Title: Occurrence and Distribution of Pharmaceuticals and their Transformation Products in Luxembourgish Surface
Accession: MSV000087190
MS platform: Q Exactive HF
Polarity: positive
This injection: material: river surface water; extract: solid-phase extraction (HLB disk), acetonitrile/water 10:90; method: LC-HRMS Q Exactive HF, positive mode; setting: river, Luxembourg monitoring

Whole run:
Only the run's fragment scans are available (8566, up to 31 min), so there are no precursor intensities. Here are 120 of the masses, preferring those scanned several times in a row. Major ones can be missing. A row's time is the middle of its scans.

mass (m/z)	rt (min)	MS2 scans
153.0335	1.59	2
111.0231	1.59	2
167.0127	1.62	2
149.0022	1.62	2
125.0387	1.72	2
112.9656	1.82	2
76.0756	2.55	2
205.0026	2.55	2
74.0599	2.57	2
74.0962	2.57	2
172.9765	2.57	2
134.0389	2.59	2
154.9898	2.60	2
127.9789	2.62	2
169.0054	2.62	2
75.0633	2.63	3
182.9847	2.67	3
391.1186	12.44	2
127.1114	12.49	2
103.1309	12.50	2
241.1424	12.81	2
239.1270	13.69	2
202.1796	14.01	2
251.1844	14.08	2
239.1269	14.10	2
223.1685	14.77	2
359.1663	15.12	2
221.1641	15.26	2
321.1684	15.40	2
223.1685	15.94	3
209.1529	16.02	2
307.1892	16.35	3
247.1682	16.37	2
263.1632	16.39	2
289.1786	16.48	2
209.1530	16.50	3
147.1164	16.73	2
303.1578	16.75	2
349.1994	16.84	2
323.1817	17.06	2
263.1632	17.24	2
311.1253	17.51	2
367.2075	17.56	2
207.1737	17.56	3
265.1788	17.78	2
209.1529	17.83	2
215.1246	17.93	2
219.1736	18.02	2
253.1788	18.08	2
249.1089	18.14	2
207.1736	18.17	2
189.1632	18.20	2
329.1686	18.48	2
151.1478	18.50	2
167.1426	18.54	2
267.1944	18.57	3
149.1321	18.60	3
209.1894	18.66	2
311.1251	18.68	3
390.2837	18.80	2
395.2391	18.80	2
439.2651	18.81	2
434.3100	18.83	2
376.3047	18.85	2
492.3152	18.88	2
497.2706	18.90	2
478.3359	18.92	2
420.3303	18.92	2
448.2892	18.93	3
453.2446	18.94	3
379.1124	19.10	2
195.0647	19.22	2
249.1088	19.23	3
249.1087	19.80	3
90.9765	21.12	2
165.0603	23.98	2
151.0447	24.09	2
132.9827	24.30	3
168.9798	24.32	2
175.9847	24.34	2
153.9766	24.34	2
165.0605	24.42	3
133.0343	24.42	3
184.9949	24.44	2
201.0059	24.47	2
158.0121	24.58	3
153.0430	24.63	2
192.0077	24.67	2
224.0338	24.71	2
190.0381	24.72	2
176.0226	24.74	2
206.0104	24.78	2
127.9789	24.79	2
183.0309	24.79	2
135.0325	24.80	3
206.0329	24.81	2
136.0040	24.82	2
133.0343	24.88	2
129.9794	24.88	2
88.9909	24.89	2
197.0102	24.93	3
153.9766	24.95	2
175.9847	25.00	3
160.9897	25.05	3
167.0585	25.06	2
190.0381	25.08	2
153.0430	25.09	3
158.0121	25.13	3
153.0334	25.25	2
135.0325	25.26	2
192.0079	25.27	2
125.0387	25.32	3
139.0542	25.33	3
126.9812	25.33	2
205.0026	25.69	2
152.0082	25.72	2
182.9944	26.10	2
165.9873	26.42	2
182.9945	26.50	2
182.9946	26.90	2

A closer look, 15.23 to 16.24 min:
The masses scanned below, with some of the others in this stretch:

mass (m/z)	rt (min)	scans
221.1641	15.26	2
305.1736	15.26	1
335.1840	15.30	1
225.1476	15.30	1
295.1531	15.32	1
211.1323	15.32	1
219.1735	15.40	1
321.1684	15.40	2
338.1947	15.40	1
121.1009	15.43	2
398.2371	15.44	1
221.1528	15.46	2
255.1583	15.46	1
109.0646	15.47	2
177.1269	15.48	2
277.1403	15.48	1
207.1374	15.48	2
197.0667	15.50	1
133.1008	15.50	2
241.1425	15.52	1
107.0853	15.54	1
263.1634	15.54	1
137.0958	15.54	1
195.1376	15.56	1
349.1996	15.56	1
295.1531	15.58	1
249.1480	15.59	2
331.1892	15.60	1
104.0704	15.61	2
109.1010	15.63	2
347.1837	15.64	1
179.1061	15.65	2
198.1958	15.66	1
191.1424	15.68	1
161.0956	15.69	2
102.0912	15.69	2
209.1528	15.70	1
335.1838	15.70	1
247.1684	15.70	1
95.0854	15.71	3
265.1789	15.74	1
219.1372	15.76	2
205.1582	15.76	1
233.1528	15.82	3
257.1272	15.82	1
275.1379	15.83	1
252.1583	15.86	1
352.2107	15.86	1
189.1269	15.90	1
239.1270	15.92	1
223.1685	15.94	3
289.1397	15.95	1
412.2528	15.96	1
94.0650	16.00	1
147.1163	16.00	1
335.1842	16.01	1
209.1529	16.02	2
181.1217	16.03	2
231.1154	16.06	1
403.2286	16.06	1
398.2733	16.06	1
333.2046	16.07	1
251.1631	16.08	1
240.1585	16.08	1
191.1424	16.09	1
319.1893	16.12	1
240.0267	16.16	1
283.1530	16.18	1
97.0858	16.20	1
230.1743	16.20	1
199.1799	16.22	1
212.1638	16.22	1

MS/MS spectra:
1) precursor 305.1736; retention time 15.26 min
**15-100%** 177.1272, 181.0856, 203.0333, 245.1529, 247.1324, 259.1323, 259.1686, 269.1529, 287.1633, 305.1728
Ion formula C18H25O4+; adduct and structure open.
Fragment ions:
  177.1272 C12H17O+
  181.0856 C10H13O3+
  245.1529 C16H21O2+ (C2H4O2 lost)
  247.1324 C15H19O3+ (C3H6O lost)
  259.1323 C16H19O3+ (C2H6O lost)
  259.1686 C17H23O2+ (CH2O2 lost)
  269.1529 C18H21O2+ (2 H2O lost)
  287.1633 C18H23O3+ (H2O lost)
  305.1728 precursor

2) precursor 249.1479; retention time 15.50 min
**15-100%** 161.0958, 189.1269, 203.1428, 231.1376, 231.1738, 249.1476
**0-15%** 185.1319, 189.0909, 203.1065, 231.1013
C15H21O3+; most likely C15H20O3 as [M+H]+. No structure assigned.
Fragment ions:
  161.0958 C11H13O+ (C4H8O2 lost)
  185.1319 C14H17+ (CH2O2 + H2O lost)
  189.0909 C12H13O2+ (C3H8O lost)
  189.1269 C13H17O+ (C2H4O2 lost)
  203.1065 C13H15O2+ (C2H6O lost)
  203.1428 C14H19O+ (CH2O2 lost)
  231.1376 C15H19O2+ (H2O lost)
  249.1476 precursor

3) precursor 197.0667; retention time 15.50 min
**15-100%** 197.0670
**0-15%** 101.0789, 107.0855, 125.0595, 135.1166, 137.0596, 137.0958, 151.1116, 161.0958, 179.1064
By mass alone: 137.0596 C8H9O2+, 125.0595 C7H9O2+.

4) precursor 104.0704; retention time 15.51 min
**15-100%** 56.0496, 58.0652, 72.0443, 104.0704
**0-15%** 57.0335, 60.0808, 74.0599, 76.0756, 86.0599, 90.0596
Ion formula C4H10NO2+; adduct and structure open.
Fragment ions:
  56.0496 C3H6N+ (CH4O2 lost)
  57.0335 C3H5O+ (CH5NO lost)
  58.0652 C3H8N+ (CH2O2 lost)
  60.0808 C3H10N+ (CO2 lost)
  72.0443 C3H6NO+ (CH4O lost)
  74.0599 C3H8NO+ (CH2O lost)
  76.0756 C3H10NO+ (CO lost)
  86.0599 C4H8NO+ (H2O lost)
  104.0704 precursor

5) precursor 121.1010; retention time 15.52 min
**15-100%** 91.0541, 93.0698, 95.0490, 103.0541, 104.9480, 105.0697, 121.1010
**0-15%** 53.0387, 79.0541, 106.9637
Ion formula C9H13+; adduct and structure open.
Fragment ions:
  53.0387 C4H5+ (C5H8 lost)
  79.0541 C6H7+ (C3H6 lost)
  91.0541 C7H7+ (C2H6 lost)
  93.0698 C7H9+ (C2H4 lost)
  105.0697 C8H9+ (CH4 lost)
  121.1010 precursor
Structure candidates for C9H14O [M+H-H2O]+, most likely first:
  0.06 2-methylocta-3,5,7-trien-2-ol, C=CC=CC=CC(C)(C)O
  0.06 nona-3,5,7-trien-2-ol, CC=CC=CC=CC(C)O
  0.04 2,6-dimethylhept-5-en-3-yn-2-ol, CC(C)=CC#CC(C)(C)O
  0.84 none of these

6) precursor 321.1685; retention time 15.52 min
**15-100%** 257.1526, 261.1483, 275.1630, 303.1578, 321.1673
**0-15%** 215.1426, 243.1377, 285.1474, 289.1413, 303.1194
Ion formula C18H25O5+; adduct and structure open.
Fragment ions:
  215.1426 C15H19O+
  243.1377 C16H19O2+ (C2H6O3 lost)
  257.1526 C17H21O2+ (CH2O2 + H2O lost)
  261.1483 C16H21O3+ (C2H4O2 lost)
  275.1630 C17H23O3+ (CH2O2 lost)
  285.1474 C18H21O3+ (2 H2O lost)
  303.1578 C18H23O4+ (H2O lost)
  321.1673 precursor

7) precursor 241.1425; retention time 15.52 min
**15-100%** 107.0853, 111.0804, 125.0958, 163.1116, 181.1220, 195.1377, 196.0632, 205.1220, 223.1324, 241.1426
C13H21O4+; most likely C13H20O4 as [M+H]+. No structure assigned.
Fragment ions:
  107.0853 C8H11+
  111.0804 C7H11O+
  125.0958 C8H13O+
  163.1116 C11H15O+ (C2H6O3 lost)
  181.1220 C11H17O2+ (C2H4O2 lost)
  195.1377 C12H19O2+ (CH2O2 lost)
  205.1220 C13H17O2+ (2 H2O lost)
  223.1324 C13H19O3+ (H2O lost)
  241.1426 precursor

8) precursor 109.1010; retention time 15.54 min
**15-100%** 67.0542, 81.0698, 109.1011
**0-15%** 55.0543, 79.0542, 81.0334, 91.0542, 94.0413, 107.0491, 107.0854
Ion formula C8H13+; adduct and structure open.
Fragment ions:
  55.0543 C4H7+ (C4H6 lost)
  67.0542 C5H7+ (C3H6 lost)
  79.0542 C6H7+ (C2H6 lost)
  81.0698 C6H9+ (C2H4 lost)
  109.1011 precursor

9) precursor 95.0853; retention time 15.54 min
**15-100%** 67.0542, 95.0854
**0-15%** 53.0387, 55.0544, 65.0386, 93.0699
Ion formula C7H11+; adduct and structure open.
Fragment ions:
  55.0544 C4H7+ (C3H4 lost)
  65.0386 C5H5+ (C2H6 lost)
  67.0542 C5H7+ (C2H4 lost)
  95.0854 precursor

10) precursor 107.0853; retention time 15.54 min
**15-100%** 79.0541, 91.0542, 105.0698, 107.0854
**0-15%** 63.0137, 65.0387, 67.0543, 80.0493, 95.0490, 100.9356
Ion formula C8H11+; adduct and structure open.
Fragment ions:
  67.0543 C5H7+ (C3H4 lost)
  79.0541 C6H7+ (C2H4 lost)
  91.0542 C7H7+ (CH4 lost)
  107.0854 precursor

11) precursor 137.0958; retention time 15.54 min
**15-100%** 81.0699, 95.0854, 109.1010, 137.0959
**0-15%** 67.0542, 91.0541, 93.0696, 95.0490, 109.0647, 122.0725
Ion formula C9H13O+; adduct and structure open.
Fragment ions:
  67.0542 C5H7+ (C4H6O lost)
  81.0699 C6H9+ (C3H4O lost)
  91.0541 C7H7+ (C2H6O lost)
  93.0696 C7H9+ (C2H4O lost)
  95.0490 C6H7O+ (C3H6 lost)
  95.0854 C7H11+ (C2H2O lost)
  109.0647 C7H9O+ (C2H4 lost)
  109.1010 C8H13+ (CO lost)
  122.0725 C8H10O+•
  137.0959 precursor

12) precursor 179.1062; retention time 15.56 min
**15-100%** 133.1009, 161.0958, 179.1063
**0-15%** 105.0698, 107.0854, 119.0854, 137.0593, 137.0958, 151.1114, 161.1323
Ion formula C11H15O2+; adduct and structure open.
Fragment ions:
  105.0698 C8H9+ (C3H6O2 lost)
  107.0854 C8H11+ (C3H4O2 lost)
  119.0854 C9H11+ (C2H4O2 lost)
  133.1009 C10H13+ (CH2O2 lost)
  137.0593 C8H9O2+ (C3H6 lost)
  137.0958 C9H13O+ (C2H2O lost)
  151.1114 C10H15O+ (CO lost)
  161.0958 C11H13O+ (H2O lost)
  179.1063 precursor

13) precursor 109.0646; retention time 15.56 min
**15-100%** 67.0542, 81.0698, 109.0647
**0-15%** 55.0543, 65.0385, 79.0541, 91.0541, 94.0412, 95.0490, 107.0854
Ion formula C7H9O+; adduct and structure open.
Fragment ions:
  55.0543 C4H7+ (C3H2O lost)
  67.0542 C5H7+ (C2H2O lost)
  79.0541 C6H7+ (CH2O lost)
  81.0698 C6H9+ (CO lost)
  91.0541 C7H7+ (H2O lost)
  94.0412 C6H6O+•
  109.0647 precursor

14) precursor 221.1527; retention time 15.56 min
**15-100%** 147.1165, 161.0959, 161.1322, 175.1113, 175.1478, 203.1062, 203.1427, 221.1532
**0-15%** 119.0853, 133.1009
Ion formula C14H21O2+; adduct and structure open.
Fragment ions:
  119.0853 C9H11+
  133.1009 C10H13+ (C4H8O2 lost)
  147.1165 C11H15+ (C3H6O2 lost)
  161.0959 C11H13O+ (C3H8O lost)
  161.1322 C12H17+ (C2H4O2 lost)
  175.1113 C12H15O+ (C2H6O lost)
  175.1478 C13H19+ (CH2O2 lost)
  203.1427 C14H19O+ (H2O lost)
  221.1532 precursor

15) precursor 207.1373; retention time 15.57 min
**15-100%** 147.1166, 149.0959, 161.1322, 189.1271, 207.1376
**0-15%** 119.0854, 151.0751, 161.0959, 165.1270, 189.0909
Ion formula C13H19O2+; adduct and structure open.
Fragment ions:
  119.0854 C9H11+ (C4H8O2 lost)
  147.1166 C11H15+ (C2H4O2 lost)
  149.0959 C10H13O+ (C3H6O lost)
  151.0751 C9H11O2+ (C4H8 lost)
  161.0959 C11H13O+ (C2H6O lost)
  161.1322 C12H17+ (CH2O2 lost)
  165.1270 C11H17O+ (C2H2O lost)
  189.1271 C13H17O+ (H2O lost)
  207.1376 precursor
Structure candidates for C13H18O2 [M+H]+, most likely first:
  0.07 3,5,5-trimethyl-4-[(E)-3-oxobut-1-enyl]cyclohex-3-en-1-one, CC(=O)C=CC1=C(C)CC(=O)CC1(C)C
  0.04 4-Oxo-b-ionone, CC(=O)C=CC1=C(C)C(=O)CCC1(C)C
  0.89 none of these

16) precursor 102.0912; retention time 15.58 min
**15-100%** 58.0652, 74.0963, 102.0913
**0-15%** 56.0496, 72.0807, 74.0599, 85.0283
Ion formula C5H12NO+; adduct and structure open.
Fragment ions:
  56.0496 C3H6N+ (C2H6O lost)
  58.0652 C3H8N+ (C2H4O lost)
  72.0807 C4H10N+ (CH2O lost)
  74.0599 C3H8NO+ (C2H4 lost)
  74.0963 C4H12N+ (CO lost)
  102.0913 precursor

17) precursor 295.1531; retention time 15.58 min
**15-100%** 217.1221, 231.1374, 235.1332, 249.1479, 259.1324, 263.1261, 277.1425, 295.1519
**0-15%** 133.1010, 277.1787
C16H23O5+; most likely C16H22O5 as [M+H]+. No structure assigned.
Fragment ions:
  133.1010 C10H13+
  217.1221 C14H17O2+ (C2H6O3 lost)
  231.1374 C15H19O2+ (CH2O2 + H2O lost)
  235.1332 C14H19O3+ (C2H4O2 lost)
  249.1479 C15H21O3+ (CH2O2 lost)
  259.1324 C16H19O3+ (2 H2O lost)
  277.1425 C16H21O4+ (H2O lost)
  295.1519 precursor

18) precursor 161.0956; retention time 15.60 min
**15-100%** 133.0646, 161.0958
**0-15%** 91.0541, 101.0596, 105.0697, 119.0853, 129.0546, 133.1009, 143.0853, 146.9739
Ion formula C11H13O+; adduct and structure open.
Fragment ions:
  91.0541 C7H7+ (C4H6O lost)
  105.0697 C8H9+ (C3H4O lost)
  119.0853 C9H11+ (C2H2O lost)
  133.0646 C9H9O+ (C2H4 lost)
  133.1009 C10H13+ (CO lost)
  143.0853 C11H11+ (H2O lost)
  161.0958 precursor

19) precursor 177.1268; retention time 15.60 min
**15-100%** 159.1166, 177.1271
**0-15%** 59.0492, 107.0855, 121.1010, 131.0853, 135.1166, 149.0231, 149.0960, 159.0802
Ion formula C12H17O+; adduct and structure open.
Fragment ions:
  59.0492 C3H7O+
  107.0855 C8H11+ (C4H6O lost)
  121.1010 C9H13+ (C3H4O lost)
  131.0853 C10H11+ (C2H6O lost)
  135.1166 C10H15+ (C2H2O lost)
  149.0960 C10H13O+ (C2H4 lost)
  159.1166 C12H15+ (H2O lost)
  177.1271 precursor

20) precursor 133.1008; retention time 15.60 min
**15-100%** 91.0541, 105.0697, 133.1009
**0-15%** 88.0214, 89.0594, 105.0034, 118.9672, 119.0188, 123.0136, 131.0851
Ion formula C10H13+; adduct and structure open. Possibly formed in the source.
Fragment ions:
  91.0541 C7H7+ (C3H6 lost)
  105.0697 C8H9+ (C2H4 lost)
  133.1009 precursor

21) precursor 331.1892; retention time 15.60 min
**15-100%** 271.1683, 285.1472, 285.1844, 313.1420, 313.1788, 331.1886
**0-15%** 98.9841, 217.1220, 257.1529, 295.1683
Ion formula probably C20H27O4+.
Fragment ions:
  217.1220 C14H17O2+
  257.1529 C17H21O2+ (C3H6O2 lost)
  271.1683 C18H23O2+ (C2H4O2 lost)
  285.1472 C18H21O3+ (C2H6O lost)
  285.1844 C19H25O2+ (CH2O2 lost)
  295.1683 C20H23O2+ (2 H2O lost)
  313.1788 C20H25O3+ (H2O lost)
  331.1886 precursor

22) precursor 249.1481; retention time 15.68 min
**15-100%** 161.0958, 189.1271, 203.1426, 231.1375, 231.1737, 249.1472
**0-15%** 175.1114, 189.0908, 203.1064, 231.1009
C15H21O3+; most likely C15H20O3 as [M+H]+. No structure assigned.
Fragment ions:
  161.0958 C11H13O+ (C4H8O2 lost)
  175.1114 C12H15O+ (C3H6O2 lost)
  189.0908 C12H13O2+ (C3H8O lost)
  189.1271 C13H17O+ (C2H4O2 lost)
  203.1064 C13H15O2+ (C2H6O lost)
  203.1426 C14H19O+ (CH2O2 lost)
  231.1375 C15H19O2+ (H2O lost)
  249.1472 precursor

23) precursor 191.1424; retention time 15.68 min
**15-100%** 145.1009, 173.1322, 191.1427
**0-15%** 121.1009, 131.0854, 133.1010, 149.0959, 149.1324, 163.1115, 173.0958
Ion formula C13H19O+; adduct and structure open.
Fragment ions:
  121.1009 C9H13+ (C4H6O lost)
  131.0854 C10H11+ (C3H8O lost)
  133.1010 C10H13+ (C3H6O lost)
  145.1009 C11H13+ (C2H6O lost)
  149.0959 C10H13O+ (C3H6 lost)
  149.1324 C11H17+ (C2H2O lost)
  163.1115 C11H15O+ (C2H4 lost)
  173.1322 C13H17+ (H2O lost)
  191.1427 precursor

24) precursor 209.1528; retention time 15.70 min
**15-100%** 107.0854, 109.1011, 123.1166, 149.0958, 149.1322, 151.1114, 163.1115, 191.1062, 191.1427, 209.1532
Ion formula C13H21O2+; adduct and structure open.
Fragment ions:
  107.0854 C8H11+
  109.1011 C8H13+
  123.1166 C9H15+ (C4H6O2 lost)
  149.0958 C10H13O+ (C3H8O lost)
  149.1322 C11H17+ (C2H4O2 lost)
  151.1114 C10H15O+ (C3H6O lost)
  163.1115 C11H15O+ (C2H6O lost)
  191.1427 C13H19O+ (H2O lost)
  209.1532 precursor

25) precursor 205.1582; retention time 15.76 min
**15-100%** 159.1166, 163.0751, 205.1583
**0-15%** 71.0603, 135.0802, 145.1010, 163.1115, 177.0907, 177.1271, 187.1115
Ion formula C14H21O+; adduct and structure open.
Fragment ions:
  135.0802 C9H11O+ (C5H10 lost)
  145.1010 C11H13+ (C3H8O lost)
  159.1166 C12H15+ (C2H6O lost)
  163.1115 C11H15O+ (C3H6 lost)
  177.1271 C12H17O+ (C2H4 lost)
  205.1583 precursor

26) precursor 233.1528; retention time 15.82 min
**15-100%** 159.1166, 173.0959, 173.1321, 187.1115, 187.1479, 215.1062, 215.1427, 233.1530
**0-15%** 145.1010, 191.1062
Ion formula C15H21O2+; adduct and structure open.
Fragment ions:
  145.1010 C11H13+ (C4H8O2 lost)
  159.1166 C12H15+ (C3H6O2 lost)
  173.0959 C12H13O+ (C3H8O lost)
  173.1321 C13H17+ (C2H4O2 lost)
  187.1115 C13H15O+ (C2H6O lost)
  187.1479 C14H19+ (CH2O2 lost)
  191.1062 C12H15O2+ (C3H6 lost)
  215.1427 C15H19O+ (H2O lost)
  233.1530 precursor

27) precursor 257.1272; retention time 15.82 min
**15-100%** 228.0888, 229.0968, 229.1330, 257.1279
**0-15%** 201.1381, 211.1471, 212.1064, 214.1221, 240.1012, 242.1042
Ion formula C15H17N2O2+; adduct and structure open.
Fragment ions:
  201.1381 C13H17N2+ (C2O2 lost)
  212.1064 C14H14NO+ (CH3NO lost)
  228.0888 C13H12N2O2+•
  229.0968 C13H13N2O2+ (C2H4 lost)
  229.1330 C14H17N2O+ (CO lost)
  240.1012 C15H14NO2+ (NH3 lost)
  242.1042 C14H14N2O2+•
  257.1279 precursor

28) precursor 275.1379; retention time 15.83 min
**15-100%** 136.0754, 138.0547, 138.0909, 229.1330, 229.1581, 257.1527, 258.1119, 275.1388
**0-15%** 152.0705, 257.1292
Ion formula probably C15H19N2O3+. This ion alone may not settle the call.
Fragment ions:
  136.0754 C8H10NO+
  138.0547 C7H8NO2+
  138.0909 C8H12NO+
  152.0705 C8H10NO2+
  229.1330 C14H17N2O+ (CH2O2 lost)
  258.1119 C15H16NO3+ (NH3 lost)
  275.1388 precursor

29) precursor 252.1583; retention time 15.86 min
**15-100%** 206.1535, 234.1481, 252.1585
C14H22NO3+; most likely C14H21NO3 as [M+H]+. No structure assigned.
Fragment ions:
  206.1535 C13H20NO+ (CH2O2 lost)
  234.1481 C14H20NO2+ (H2O lost)
  252.1585 precursor
Structure candidates for C14H21NO3 [M+H]+, most likely first:
  0.10 CC(C)CC(NCCc1ccc(O)cc1)C(=O)O
  0.06 8-(5-hydroxy-6-methyl-2-pyridinyl)octanoic acid, Cc1nc(CCCCCCCC(=O)O)ccc1O
  0.05 2-[(2-hydroxy-2-phenylethyl)amino]-4-methylpentanoic acid, CC(C)CC(NCC(O)c1ccccc1)C(=O)O
  0.79 none of these

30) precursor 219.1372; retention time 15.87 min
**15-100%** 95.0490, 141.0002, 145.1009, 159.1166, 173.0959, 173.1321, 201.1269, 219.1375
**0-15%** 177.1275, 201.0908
Ion formula C14H19O2+; adduct and structure open. Possibly formed in the source.
Fragment ions:
  95.0490 C6H7O+
  145.1009 C11H13+ (C3H6O2 lost)
  159.1166 C12H15+ (C2H4O2 lost)
  173.0959 C12H13O+ (C2H6O lost)
  173.1321 C13H17+ (CH2O2 lost)
  177.1275 C12H17O+ (C2H2O lost)
  201.1269 C14H17O+ (H2O lost)
  219.1375 precursor

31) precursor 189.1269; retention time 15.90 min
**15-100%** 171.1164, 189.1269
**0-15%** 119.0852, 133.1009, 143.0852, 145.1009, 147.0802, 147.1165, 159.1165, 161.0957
Ion formula C13H17O+; adduct and structure open.
Fragment ions:
  119.0852 C9H11+ (C4H6O lost)
  133.1009 C10H13+ (C3H4O lost)
  143.0852 C11H11+ (C2H6O lost)
  145.1009 C11H13+ (C2H4O lost)
  147.0802 C10H11O+ (C3H6 lost)
  147.1165 C11H15+ (C2H2O lost)
  159.1165 C12H15+ (CH2O lost)
  161.0957 C11H13O+ (C2H4 lost)
  171.1164 C13H15+ (H2O lost)
  189.1269 precursor

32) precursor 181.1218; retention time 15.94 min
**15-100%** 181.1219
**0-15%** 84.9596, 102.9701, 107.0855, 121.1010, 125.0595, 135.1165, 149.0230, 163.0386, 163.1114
Ion formula C11H17O2+; adduct and structure open.
Fragment ions:
  107.0855 C8H11+ (C3H6O2 lost)
  121.1010 C9H13+ (C2H4O2 lost)
  125.0595 C7H9O2+ (C4H8 lost)
  135.1165 C10H15+ (CH2O2 lost)
  163.1114 C11H15O+ (H2O lost)
  181.1219 precursor

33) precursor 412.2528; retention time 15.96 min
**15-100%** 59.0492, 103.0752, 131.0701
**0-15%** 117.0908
C18H38NO9+; most likely C18H34O9 as [M+NH4]+. No structure assigned.
Fragment ions:
  59.0492 C3H7O+
  103.0752 C5H11O2+
  117.0908 C6H13O2+
  131.0701 C6H11O3+

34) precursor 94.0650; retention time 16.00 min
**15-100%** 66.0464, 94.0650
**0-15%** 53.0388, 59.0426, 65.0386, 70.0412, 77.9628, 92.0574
Ion formula C6H8N+; adduct and structure open. Class: Benzene and substituted derivatives.
Fragment ions:
  53.0388 C4H5+ (C2H3N lost)
  65.0386 C5H5+ (CH3N lost)
  94.0650 precursor

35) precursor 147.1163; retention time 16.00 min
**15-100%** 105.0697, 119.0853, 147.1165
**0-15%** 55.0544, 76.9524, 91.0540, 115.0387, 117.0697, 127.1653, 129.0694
Ion formula C11H15+; adduct and structure open.
Fragment ions:
  55.0544 C4H7+ (C7H8 lost)
  91.0540 C7H7+ (C4H8 lost)
  105.0697 C8H9+ (C3H6 lost)
  117.0697 C9H9+ (C2H6 lost)
  119.0853 C9H11+ (C2H4 lost)
  147.1165 precursor

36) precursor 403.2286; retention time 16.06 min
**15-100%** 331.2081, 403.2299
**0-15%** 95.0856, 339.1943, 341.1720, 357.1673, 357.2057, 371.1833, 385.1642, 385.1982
C18H36NaO8+; most likely C18H36O8 as [M+Na]+. No structure assigned.
Fragment ions:
  331.2081 C15H32NaO6+ (C3H4O2 lost)
  403.2299 precursor
Structure candidates for C18H36O8 [M+Na]+, most likely first:
  0.27 CCC(C)COCCOCCOCCOCCOCCOCCC(=O)O
  0.22 CCCCCOCCOCCOCCOCCOCCOCCC(=O)O
  0.05 CC(O)COC(C)COC(C)COC(C)COC(C)COCCC(=O)O
  0.46 none of these

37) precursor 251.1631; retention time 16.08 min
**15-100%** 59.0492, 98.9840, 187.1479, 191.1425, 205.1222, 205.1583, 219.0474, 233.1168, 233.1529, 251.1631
C15H23O3+; most likely C15H22O3 as [M+H]+. No structure assigned.
Fragment ions:
  59.0492 C3H7O+
  187.1479 C14H19+ (CH2O2 + H2O lost)
  191.1425 C13H19O+ (C2H4O2 lost)
  205.1222 C13H17O2+ (C2H6O lost)
  205.1583 C14H21O+ (CH2O2 lost)
  233.1529 C15H21O2+ (H2O lost)
  251.1631 precursor

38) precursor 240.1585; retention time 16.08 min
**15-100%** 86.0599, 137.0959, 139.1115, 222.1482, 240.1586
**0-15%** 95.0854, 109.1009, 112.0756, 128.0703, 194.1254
Ion formula C13H22NO3+; adduct and structure open.
Fragment ions:
  86.0599 C4H8NO+
  109.1009 C8H13+
  112.0756 C6H10NO+
  128.0703 C6H10NO2+
  137.0959 C9H13O+
  139.1115 C9H15O+
  222.1482 C13H20NO2+ (H2O lost)
  240.1586 precursor

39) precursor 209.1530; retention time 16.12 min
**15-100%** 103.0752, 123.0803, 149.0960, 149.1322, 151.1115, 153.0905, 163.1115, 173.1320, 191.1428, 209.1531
Ion formula C13H21O2+; adduct and structure open.
Fragment ions:
  103.0752 C5H11O2+
  123.0803 C8H11O+ (C5H10O lost)
  149.0960 C10H13O+ (C3H8O lost)
  149.1322 C11H17+ (C2H4O2 lost)
  151.1115 C10H15O+ (C3H6O lost)
  153.0905 C9H13O2+ (C4H8 lost)
  163.1115 C11H15O+ (C2H6O lost)
  173.1320 C13H17+ (2 H2O lost)
  191.1428 C13H19O+ (H2O lost)
  209.1531 precursor

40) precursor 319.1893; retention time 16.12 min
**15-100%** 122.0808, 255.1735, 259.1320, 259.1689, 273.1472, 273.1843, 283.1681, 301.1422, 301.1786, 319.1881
Ion formula C19H27O4+; adduct and structure open.
Fragment ions:
  255.1735 C18H23O+ (CH2O2 + H2O lost)
  259.1320 C16H19O3+ (C3H8O lost)
  259.1689 C17H23O2+ (C2H4O2 lost)
  273.1472 C17H21O3+ (C2H6O lost)
  273.1843 C18H25O2+ (CH2O2 lost)
  283.1681 C19H23O2+ (2 H2O lost)
  301.1786 C19H25O3+ (H2O lost)
  319.1881 precursor

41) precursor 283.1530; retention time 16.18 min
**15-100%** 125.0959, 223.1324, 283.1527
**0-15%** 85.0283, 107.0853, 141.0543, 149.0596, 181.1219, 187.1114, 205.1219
Ion formula C15H23O5+; adduct and structure open.
Fragment ions:
  85.0283 C4H5O2+
  107.0853 C8H11+
  125.0959 C8H13O+
  141.0543 C7H9O3+
  149.0596 C9H9O2+
  181.1219 C11H17O2+
  187.1114 C13H15O+
  205.1219 C13H17O2+ (C2H6O3 lost)
  223.1324 C13H19O3+ (C2H4O2 lost)
  283.1527 precursor

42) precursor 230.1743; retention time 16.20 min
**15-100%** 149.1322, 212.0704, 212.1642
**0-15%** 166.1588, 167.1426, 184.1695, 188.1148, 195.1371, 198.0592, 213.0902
C12H24NO3+; most likely C12H23NO3 as [M+H]+. No structure assigned.
Fragment ions:
  149.1322 C11H17+
  166.1588 C11H20N+ (CH2O2 + H2O lost)
  167.1426 C11H19O+ (CH5NO2 lost)
  184.1695 C11H22NO+ (CH2O2 lost)
  195.1371 C12H19O2+ (H2O + NH3 lost)
  212.1642 C12H22NO2+ (H2O lost)

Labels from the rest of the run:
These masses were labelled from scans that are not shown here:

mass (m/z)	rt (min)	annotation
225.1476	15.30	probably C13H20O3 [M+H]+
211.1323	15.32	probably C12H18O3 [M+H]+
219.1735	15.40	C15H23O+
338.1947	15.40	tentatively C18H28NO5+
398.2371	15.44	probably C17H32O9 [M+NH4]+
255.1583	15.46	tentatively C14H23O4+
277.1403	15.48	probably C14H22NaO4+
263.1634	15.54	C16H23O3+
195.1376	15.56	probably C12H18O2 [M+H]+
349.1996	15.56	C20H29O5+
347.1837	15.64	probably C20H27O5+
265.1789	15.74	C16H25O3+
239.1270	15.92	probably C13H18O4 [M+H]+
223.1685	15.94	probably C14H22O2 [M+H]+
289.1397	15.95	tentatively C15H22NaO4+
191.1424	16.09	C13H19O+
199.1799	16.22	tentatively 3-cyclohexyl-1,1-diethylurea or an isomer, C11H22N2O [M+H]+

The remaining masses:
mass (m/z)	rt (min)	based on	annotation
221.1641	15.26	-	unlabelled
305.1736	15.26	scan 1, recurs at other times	C18H25O4+ (perhaps background, or a peak's tail)
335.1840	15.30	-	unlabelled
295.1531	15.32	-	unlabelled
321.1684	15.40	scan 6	C18H25O5+
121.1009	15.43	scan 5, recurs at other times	C9H13+ (perhaps background, or a peak's tail)
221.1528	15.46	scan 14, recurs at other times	C14H21O2+ (perhaps background, or a peak's tail)
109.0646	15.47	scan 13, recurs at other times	C7H9O+ (perhaps background, or a peak's tail)
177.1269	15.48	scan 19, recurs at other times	C12H17O+ (perhaps background, or a peak's tail)
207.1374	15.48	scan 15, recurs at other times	C13H19O2+ (perhaps background, or a peak's tail)
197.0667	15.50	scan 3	unlabelled
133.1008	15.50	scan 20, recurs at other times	probably C10H13+ (perhaps background, or a peak's tail)
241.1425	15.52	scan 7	probably C13H20O4 [M+H]+
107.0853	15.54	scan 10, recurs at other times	C8H11+ (perhaps background, or a peak's tail)
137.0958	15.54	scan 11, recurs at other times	C9H13O+ (perhaps background, or a peak's tail)
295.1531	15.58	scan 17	probably C16H22O5 [M+H]+
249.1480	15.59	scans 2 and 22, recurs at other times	probably C15H20O3 [M+H]+ (perhaps background, or a peak's tail)
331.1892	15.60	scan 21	tentatively C20H27O4+
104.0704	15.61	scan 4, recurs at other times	C4H10NO2+ (perhaps background, or a peak's tail)
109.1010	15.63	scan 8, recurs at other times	C8H13+ (perhaps background, or a peak's tail)
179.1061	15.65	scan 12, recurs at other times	C11H15O2+ (perhaps background, or a peak's tail)
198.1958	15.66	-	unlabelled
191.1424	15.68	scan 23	C13H19O+
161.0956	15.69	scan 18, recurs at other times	C11H13O+ (perhaps background, or a peak's tail)
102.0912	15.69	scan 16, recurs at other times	C5H12NO+ (perhaps background, or a peak's tail)
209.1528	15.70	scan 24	C13H21O2+
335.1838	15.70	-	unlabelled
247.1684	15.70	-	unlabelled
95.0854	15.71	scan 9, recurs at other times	C7H11+ (perhaps background, or a peak's tail)
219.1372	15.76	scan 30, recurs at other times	C14H19O2+ (perhaps background, or a peak's tail)
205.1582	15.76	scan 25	C14H21O+
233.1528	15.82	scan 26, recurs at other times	C15H21O2+ (perhaps background, or a peak's tail)
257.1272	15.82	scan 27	C15H17N2O2+
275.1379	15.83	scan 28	tentatively C15H19N2O3+
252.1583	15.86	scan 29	probably C14H21NO3 [M+H]+
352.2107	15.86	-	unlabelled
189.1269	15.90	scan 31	C13H17O+
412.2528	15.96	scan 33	probably C18H34O9 [M+NH4]+
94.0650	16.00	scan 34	C6H8N+
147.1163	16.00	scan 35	C11H15+
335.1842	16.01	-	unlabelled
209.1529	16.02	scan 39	C13H21O2+
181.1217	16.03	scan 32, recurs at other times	C11H17O2+ (perhaps background, or a peak's tail)
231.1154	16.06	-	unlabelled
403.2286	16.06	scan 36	probably C18H36O8 [M+Na]+
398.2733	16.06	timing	probably [M+NH4]+ of the molecule that gives 403.2286 (C18H36O8)
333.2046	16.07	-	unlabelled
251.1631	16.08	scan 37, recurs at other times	probably C15H22O3 [M+H]+ (perhaps background, or a peak's tail)
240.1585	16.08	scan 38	C13H22NO3+
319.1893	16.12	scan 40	C19H27O4+
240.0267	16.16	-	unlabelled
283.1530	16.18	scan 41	C15H23O5+
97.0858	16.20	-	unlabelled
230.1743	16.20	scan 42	probably C12H23NO3 [M+H]+
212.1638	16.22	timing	probably [M+H-H2O]+ of the molecule that gives 230.1743 (C12H23NO3)

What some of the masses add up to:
- At 16.06 min, 2 masses probably come from one molecule, C18H36O8: 403.2286 [M+Na]+ and 398.2733 [M+NH4]+.
- At 16.20 min, 2 masses probably come from one molecule, C12H23NO3: 230.1743 [M+H]+ and 212.1638 [M+H-H2O]+.